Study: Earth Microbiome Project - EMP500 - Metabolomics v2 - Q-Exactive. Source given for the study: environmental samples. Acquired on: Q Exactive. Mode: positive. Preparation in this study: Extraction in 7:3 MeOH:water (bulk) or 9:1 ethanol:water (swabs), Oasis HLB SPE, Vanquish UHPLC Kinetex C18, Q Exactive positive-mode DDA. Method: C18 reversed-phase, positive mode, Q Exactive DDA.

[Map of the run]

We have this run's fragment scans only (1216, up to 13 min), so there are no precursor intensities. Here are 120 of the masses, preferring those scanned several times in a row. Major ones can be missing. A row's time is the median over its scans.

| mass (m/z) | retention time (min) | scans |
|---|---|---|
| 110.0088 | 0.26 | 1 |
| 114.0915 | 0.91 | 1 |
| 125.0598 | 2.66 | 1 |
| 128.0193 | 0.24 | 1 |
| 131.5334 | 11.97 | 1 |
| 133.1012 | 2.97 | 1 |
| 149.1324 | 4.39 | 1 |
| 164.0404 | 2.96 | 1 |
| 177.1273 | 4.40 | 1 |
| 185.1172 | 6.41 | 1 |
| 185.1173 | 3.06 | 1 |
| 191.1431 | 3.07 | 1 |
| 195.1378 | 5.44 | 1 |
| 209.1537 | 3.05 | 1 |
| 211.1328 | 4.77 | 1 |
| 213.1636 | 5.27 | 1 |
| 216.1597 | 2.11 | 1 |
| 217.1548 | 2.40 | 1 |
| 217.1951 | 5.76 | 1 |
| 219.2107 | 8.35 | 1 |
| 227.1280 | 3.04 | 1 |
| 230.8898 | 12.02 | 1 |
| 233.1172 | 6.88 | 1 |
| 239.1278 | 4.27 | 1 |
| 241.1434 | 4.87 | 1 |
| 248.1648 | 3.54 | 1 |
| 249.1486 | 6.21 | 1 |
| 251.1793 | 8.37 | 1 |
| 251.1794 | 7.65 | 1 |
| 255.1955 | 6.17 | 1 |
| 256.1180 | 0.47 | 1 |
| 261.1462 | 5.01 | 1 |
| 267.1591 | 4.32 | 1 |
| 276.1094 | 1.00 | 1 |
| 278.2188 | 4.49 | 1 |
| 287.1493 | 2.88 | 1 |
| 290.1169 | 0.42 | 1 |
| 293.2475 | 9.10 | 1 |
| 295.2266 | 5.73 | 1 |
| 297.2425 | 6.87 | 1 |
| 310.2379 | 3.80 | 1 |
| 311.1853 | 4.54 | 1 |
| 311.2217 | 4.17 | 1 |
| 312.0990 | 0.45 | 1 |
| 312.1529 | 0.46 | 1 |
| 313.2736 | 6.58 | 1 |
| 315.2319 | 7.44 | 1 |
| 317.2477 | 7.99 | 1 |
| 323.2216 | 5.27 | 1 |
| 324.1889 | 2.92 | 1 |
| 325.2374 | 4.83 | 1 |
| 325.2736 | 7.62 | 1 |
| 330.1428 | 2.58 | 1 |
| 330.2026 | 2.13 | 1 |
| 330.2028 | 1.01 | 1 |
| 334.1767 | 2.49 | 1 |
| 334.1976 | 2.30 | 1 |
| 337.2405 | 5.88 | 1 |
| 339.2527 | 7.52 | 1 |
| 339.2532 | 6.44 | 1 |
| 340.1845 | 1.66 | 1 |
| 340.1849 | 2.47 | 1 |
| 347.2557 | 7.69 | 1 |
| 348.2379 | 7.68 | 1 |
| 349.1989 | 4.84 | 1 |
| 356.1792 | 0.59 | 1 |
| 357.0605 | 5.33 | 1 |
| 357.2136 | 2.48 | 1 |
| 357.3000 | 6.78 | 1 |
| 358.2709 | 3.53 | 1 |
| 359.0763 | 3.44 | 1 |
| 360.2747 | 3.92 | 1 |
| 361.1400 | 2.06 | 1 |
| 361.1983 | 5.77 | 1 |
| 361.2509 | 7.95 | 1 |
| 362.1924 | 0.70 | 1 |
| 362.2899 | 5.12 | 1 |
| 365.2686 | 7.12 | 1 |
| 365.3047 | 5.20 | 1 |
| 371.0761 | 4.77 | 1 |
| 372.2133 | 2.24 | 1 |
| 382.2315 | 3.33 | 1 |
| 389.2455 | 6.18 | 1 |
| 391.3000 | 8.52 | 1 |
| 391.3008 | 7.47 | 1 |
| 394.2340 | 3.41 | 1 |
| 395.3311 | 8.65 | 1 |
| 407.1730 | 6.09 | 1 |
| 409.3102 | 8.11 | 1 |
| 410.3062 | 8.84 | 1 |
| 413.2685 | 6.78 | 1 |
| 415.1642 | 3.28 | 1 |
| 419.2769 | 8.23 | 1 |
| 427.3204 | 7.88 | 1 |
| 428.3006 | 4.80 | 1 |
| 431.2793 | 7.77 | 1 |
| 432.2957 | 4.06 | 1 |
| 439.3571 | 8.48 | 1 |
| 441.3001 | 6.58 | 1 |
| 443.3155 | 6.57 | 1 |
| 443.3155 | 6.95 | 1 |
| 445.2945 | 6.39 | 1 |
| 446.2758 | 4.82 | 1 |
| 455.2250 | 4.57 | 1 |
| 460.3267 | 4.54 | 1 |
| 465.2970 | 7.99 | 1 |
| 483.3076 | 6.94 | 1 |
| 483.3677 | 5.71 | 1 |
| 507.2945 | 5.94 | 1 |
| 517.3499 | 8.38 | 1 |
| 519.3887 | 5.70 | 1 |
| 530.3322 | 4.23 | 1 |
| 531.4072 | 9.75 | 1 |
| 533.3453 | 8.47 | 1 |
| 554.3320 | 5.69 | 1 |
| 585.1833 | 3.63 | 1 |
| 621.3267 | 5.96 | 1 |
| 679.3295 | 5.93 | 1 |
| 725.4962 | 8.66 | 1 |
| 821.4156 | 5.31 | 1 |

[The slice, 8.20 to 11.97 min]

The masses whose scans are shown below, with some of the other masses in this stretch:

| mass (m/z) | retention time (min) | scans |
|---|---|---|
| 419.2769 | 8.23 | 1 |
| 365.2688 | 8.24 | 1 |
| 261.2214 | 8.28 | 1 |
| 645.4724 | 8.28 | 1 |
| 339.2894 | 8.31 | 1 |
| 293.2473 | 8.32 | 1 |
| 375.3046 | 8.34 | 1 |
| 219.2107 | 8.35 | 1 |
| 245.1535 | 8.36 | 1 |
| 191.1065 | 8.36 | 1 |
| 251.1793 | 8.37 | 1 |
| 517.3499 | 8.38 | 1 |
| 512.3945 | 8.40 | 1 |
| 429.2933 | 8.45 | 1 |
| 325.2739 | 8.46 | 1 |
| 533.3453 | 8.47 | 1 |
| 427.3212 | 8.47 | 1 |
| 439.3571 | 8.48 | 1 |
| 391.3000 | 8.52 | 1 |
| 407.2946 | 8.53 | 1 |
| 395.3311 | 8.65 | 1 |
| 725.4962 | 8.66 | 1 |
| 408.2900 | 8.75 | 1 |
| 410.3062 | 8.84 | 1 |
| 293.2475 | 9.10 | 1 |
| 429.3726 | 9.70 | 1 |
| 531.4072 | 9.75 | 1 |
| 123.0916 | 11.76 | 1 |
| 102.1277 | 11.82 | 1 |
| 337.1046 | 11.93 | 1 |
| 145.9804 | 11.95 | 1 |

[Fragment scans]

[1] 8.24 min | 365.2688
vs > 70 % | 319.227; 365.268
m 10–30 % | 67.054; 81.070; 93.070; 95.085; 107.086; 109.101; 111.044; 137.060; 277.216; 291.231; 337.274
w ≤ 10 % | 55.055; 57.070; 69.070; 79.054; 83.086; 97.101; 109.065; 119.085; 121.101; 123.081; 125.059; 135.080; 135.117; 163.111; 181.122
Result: Composition C22H37O4+; not identified further. Estimated probability 0.97.
Assigned peaks: 365.268: C22H37O4+ precursor; 337.274: C21H37O3+ loss of CO; 319.227: C20H31O3+ loss of C2H6O; 291.231: C19H31O2+ loss of C3H6O2; 277.216: C18H29O2+ loss of C4H8O2; 181.122: C11H17O2+ loss of C11H20O2; 163.111: C11H15O+; 137.060: C8H9O2+; 135.080: C9H11O+; 125.059: C7H9O2+; 123.081: C8H11O+; 119.085: C9H11+; 111.044: C6H7O2+; 109.101: C8H13+; 109.065: C7H9O+; 107.086: C8H11+; 97.101: C7H13+; 95.085: C7H11+; 93.070: C7H9+; 83.086: C6H11+; 81.070: C6H9+; 79.054: C6H7+; 69.070: C5H9+; 67.054: C5H7+; 57.070: C4H9+; 55.055: C4H7+

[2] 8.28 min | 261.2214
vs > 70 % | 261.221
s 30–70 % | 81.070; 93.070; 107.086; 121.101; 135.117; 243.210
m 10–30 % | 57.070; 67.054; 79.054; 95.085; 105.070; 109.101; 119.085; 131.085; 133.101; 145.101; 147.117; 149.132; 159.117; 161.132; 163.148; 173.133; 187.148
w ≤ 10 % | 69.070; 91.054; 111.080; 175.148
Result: Composition C18H29O+; not identified further. Estimated probability 1.00. Class: Fatty Acyls.
Assigned peaks: 261.221: C18H29O+ precursor; 243.210: C18H27+ loss of H2O; 187.148: C14H19+ loss of C4H10O; 175.148: C13H19+ loss of C5H10O; 173.133: C13H17+ loss of C5H12O; 163.148: C12H19+ loss of C6H10O; 161.132: C12H17+ loss of C6H12O; 159.117: C12H15+ loss of C6H14O; 149.132: C11H17+ loss of C7H12O; 119.085: C9H11+ loss of C9H18O; 111.080: C7H11O+ loss of C11H18; 109.101: C8H13+ loss of C10H16O; 107.086: C8H11+ loss of C10H18O; 105.070: C8H9+ loss of C10H20O; 95.085: C7H11+ loss of C11H18O; 93.070: C7H9+ loss of C11H20O; 91.054: C7H7+ loss of C11H22O; 81.070: C6H9+ loss of C12H20O; 79.054: C6H7+ loss of C12H22O; 69.070: C5H9+ loss of C13H20O; 67.054: C5H7+ loss of C13H22O; 57.070: C4H9+

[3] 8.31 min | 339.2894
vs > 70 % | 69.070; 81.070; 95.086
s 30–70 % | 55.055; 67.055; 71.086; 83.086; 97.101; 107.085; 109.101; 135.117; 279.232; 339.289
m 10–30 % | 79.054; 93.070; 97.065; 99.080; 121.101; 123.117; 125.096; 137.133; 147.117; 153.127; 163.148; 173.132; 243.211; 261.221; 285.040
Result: Composition C21H39O3+; not identified further. Estimated probability 1.00. Class: Glycerolipids.
Assigned peaks: 339.289: C21H39O3+ precursor; 279.232: C18H31O2+ loss of C3H8O; 261.221: C18H29O+; 243.211: C18H27+; 173.132: C13H17+; 163.148: C12H19+ loss of C9H20O3; 153.127: C10H17O+ loss of C11H22O2; 137.133: C10H17+; 125.096: C8H13O+; 123.117: C9H15+; 109.101: C8H13+; 107.085: C8H11+; 99.080: C6H11O+; 97.101: C7H13+; 97.065: C6H9O+; 95.086: C7H11+; 93.070: C7H9+; 83.086: C6H11+; 81.070: C6H9+; 79.054: C6H7+; 71.086: C5H11+; 69.070: C5H9+; 67.055: C5H7+; 55.055: C4H7+

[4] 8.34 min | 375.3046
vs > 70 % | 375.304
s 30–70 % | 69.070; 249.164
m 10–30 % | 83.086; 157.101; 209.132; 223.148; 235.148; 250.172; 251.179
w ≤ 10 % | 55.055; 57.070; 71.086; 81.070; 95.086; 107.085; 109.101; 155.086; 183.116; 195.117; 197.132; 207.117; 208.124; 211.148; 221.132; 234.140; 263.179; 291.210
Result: Composition C28H39+; not identified further. Estimated probability 1.00.
Assigned peaks: 375.304: C28H39+ precursor; 291.210: C22H27+ loss of C6H12; 263.179: C20H23+ loss of C8H16; 251.179: C19H23+ loss of C9H16; 250.172: C19H22+•; 249.164: C19H21+ loss of C9H18; 235.148: C18H19+ loss of C10H20; 223.148: C17H19+ loss of C11H20; 221.132: C17H17+ loss of C11H22; 211.148: C16H19+ loss of C12H20; 209.132: C16H17+ loss of C12H22; 207.117: C16H15+ loss of C12H24; 197.132: C15H17+ loss of C13H22; 195.117: C15H15+ loss of C13H24; 183.116: C14H15+ loss of C14H24; 157.101: C12H13+; 155.086: C12H11+; 109.101: C8H13+; 107.085: C8H11+; 95.086: C7H11+; 83.086: C6H11+; 81.070: C6H9+; 71.086: C5H11+; 69.070: C5H9+; 57.070: C4H9+; 55.055: C4H7+

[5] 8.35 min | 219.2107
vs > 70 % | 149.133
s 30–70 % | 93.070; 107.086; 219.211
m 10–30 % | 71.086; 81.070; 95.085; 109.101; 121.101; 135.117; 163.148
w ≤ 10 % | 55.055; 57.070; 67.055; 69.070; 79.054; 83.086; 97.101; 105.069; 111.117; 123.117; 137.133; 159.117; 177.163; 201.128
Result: Composition C16H27+; not identified further. Estimated probability 1.00.
Assigned peaks: 219.211: C16H27+ precursor; 163.148: C12H19+ loss of C4H8; 149.133: C11H17+ loss of C5H10; 123.117: C9H15+ loss of C7H12; 109.101: C8H13+ loss of C8H14; 107.086: C8H11+ loss of C8H16; 95.085: C7H11+ loss of C9H16; 93.070: C7H9+ loss of C9H18; 83.086: C6H11+ loss of C10H16; 81.070: C6H9+ loss of C10H18; 79.054: C6H7+ loss of C10H20; 71.086: C5H11+ loss of C11H16; 69.070: C5H9+ loss of C11H18; 67.055: C5H7+ loss of C11H20; 57.070: C4H9+ loss of C12H18

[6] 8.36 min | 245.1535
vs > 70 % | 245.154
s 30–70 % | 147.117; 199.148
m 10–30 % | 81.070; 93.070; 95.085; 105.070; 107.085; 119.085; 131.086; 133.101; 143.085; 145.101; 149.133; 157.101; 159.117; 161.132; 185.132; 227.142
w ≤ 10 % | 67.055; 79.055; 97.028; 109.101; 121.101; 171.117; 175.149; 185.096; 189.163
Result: Composition C16H21O2+; not identified further. Estimated probability 1.00.
Assigned peaks: 245.154: C16H21O2+ precursor; 227.142: C16H19O+ loss of H2O; 199.148: C15H19+ loss of CH2O2; 189.163: C14H21+ loss of C2O2; 185.132: C14H17+ loss of C2H4O2; 185.096: C13H13O+ loss of C3H8O; 175.149: C13H19+ loss of C3H2O2; 171.117: C13H15+ loss of C3H6O2; 161.132: C12H17+ loss of C4H4O2; 159.117: C12H15+ loss of C4H6O2; 157.101: C12H13+ loss of C4H8O2; 149.133: C11H17+ loss of C5H4O2; 143.085: C11H11+ loss of C5H10O2; 119.085: C9H11+ loss of C7H10O2; 109.101: C8H13+ loss of C8H8O2; 107.085: C8H11+ loss of C8H10O2; 105.070: C8H9+ loss of C8H12O2; 97.028: C5H5O2+ loss of C11H16; 95.085: C7H11+ loss of C9H10O2; 93.070: C7H9+ loss of C9H12O2; 81.070: C6H9+ loss of C10H12O2; 79.055: C6H7+ loss of C10H14O2; 67.055: C5H7+ loss of C11H14O2

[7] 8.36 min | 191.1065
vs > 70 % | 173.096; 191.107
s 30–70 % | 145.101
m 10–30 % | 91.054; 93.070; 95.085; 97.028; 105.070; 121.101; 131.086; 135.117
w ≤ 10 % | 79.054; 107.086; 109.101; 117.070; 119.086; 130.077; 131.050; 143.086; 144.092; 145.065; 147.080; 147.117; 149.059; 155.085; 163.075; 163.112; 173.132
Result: Composition C12H15O2+; not identified further. Possibly formed in the source. Estimated probability 1.00.
Assigned peaks: 191.107: C12H15O2+ precursor; 173.096: C12H13O+ loss of H2O; 163.112: C11H15O+ loss of CO; 155.085: C12H11+ loss of 2 H2O; 147.080: C10H11O+ loss of C2H4O; 145.065: C10H9O+ loss of C2H6O; 143.086: C11H11+ loss of CH4O2; 131.050: C9H7O+ loss of C3H8O; 119.086: C9H11+ loss of C3H4O2; 117.070: C9H9+ loss of C3H6O2; 109.101: C8H13+ loss of C4H2O2; 107.086: C8H11+ loss of C4H4O2; 105.070: C8H9+ loss of C4H6O2; 97.028: C5H5O2+ loss of C7H10; 95.085: C7H11+ loss of C5H4O2; 93.070: C7H9+ loss of C5H6O2; 91.054: C7H7+ loss of C5H8O2; 79.054: C6H7+ loss of C6H8O2

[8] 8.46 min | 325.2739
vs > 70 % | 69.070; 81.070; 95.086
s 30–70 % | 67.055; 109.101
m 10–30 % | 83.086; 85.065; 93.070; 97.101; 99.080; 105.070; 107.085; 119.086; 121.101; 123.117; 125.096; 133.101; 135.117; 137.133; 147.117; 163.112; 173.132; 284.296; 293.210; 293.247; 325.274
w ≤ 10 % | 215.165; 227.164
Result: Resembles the [M+H]+ spectrum of FA 18:2 (m/z 281.2475); the precursor differs by +C2H4O. That gives C20H36O3 ([M+H]+). The scaffold is a hypothesis.
Assigned peaks: 325.274: C20H37O3+ precursor; 163.112: C11H15O+; 137.133: C10H17+ loss of C10H20O3; 125.096: C8H13O+; 123.117: C9H15+; 119.086: C9H11+; 109.101: C8H13+; 107.085: C8H11+; 105.070: C8H9+; 99.080: C6H11O+; 97.101: C7H13+; 95.086: C7H11+; 93.070: C7H9+; 85.065: C5H9O+; 83.086: C6H11+; 81.070: C6H9+; 69.070: C5H9+; 67.055: C5H7+

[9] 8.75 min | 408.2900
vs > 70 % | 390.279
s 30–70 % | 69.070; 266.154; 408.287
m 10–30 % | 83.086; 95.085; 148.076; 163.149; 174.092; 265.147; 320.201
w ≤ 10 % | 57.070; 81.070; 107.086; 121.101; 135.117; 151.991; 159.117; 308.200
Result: Ion formula probably C27H38NO2+. Estimated probability 0.81.
Assigned peaks: 408.287: C27H38NO2+ precursor; 390.279: C27H36NO+ loss of H2O; 320.201: C22H26NO+ loss of C5H12O; 266.154: C18H20NO+ loss of C9H18O; 265.147: C18H19NO+•; 174.092: C11H12NO+; 163.149: C12H19+; 159.117: C12H15+; 148.076: C9H10NO+; 107.086: C8H11+; 95.085: C7H11+; 83.086: C6H11+; 81.070: C6H9+; 69.070: C5H9+; 57.070: C4H9+

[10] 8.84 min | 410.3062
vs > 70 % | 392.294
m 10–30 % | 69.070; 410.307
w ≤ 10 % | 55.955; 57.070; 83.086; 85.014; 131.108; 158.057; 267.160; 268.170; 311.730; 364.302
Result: Composition C27H40NO2+; not identified further. Possibly formed in the source. Estimated probability 0.91.
Assigned peaks: 410.307: C27H40NO2+ precursor; 392.294: C27H38NO+ loss of H2O; 268.170: C18H22NO+ loss of C9H18O; 83.086: C6H11+; 69.070: C5H9+; 57.070: C4H9+

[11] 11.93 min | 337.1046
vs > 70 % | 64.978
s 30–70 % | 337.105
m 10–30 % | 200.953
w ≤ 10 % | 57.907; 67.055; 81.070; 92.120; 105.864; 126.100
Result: Small ions: 81.070 C6H9+, 67.055 C5H7+. Formula: undetermined. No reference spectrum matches.

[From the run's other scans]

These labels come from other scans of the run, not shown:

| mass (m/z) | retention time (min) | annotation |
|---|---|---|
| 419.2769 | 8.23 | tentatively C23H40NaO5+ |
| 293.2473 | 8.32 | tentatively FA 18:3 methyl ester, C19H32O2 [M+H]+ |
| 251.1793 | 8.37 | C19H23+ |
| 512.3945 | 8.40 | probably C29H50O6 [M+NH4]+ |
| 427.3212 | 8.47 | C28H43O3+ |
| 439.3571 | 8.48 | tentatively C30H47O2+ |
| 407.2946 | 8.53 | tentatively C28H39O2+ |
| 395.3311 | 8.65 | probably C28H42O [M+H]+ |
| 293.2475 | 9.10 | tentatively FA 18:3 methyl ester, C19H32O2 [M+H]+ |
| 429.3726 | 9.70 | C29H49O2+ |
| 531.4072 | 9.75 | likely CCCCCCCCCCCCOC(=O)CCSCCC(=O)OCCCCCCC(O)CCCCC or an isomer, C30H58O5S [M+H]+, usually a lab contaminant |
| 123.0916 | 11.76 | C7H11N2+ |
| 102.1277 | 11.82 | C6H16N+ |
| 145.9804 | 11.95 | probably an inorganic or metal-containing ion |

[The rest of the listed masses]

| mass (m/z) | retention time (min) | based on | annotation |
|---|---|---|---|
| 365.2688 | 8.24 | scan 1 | C22H37O4+ |
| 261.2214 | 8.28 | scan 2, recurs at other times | C18H29O+ (perhaps background, or a peak's tail) |
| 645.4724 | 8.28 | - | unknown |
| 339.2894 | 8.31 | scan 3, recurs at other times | C21H39O3+ (perhaps background, or a peak's tail) |
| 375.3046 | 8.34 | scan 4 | C28H39+ |
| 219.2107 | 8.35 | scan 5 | C16H27+ |
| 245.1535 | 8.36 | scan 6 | C16H21O2+ |
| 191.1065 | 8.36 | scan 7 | C12H15O2+ |
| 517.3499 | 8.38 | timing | probably [M+Na]+ of the molecule that gives 512.3945 (C29H50O6) |
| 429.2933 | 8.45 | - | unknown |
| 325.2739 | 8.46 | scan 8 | probably C20H36O3 [M+H]+ |
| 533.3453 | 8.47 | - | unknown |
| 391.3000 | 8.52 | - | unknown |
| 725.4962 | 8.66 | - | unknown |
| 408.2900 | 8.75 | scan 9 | tentatively C27H38NO2+ |
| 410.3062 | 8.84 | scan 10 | probably C27H40NO2+ |
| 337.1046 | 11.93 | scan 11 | unknown |

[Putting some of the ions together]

- At 8.40 min, 2 masses probably come from one molecule, C29H50O6: 512.3945 [M+NH4]+ and 517.3499 [M+Na]+.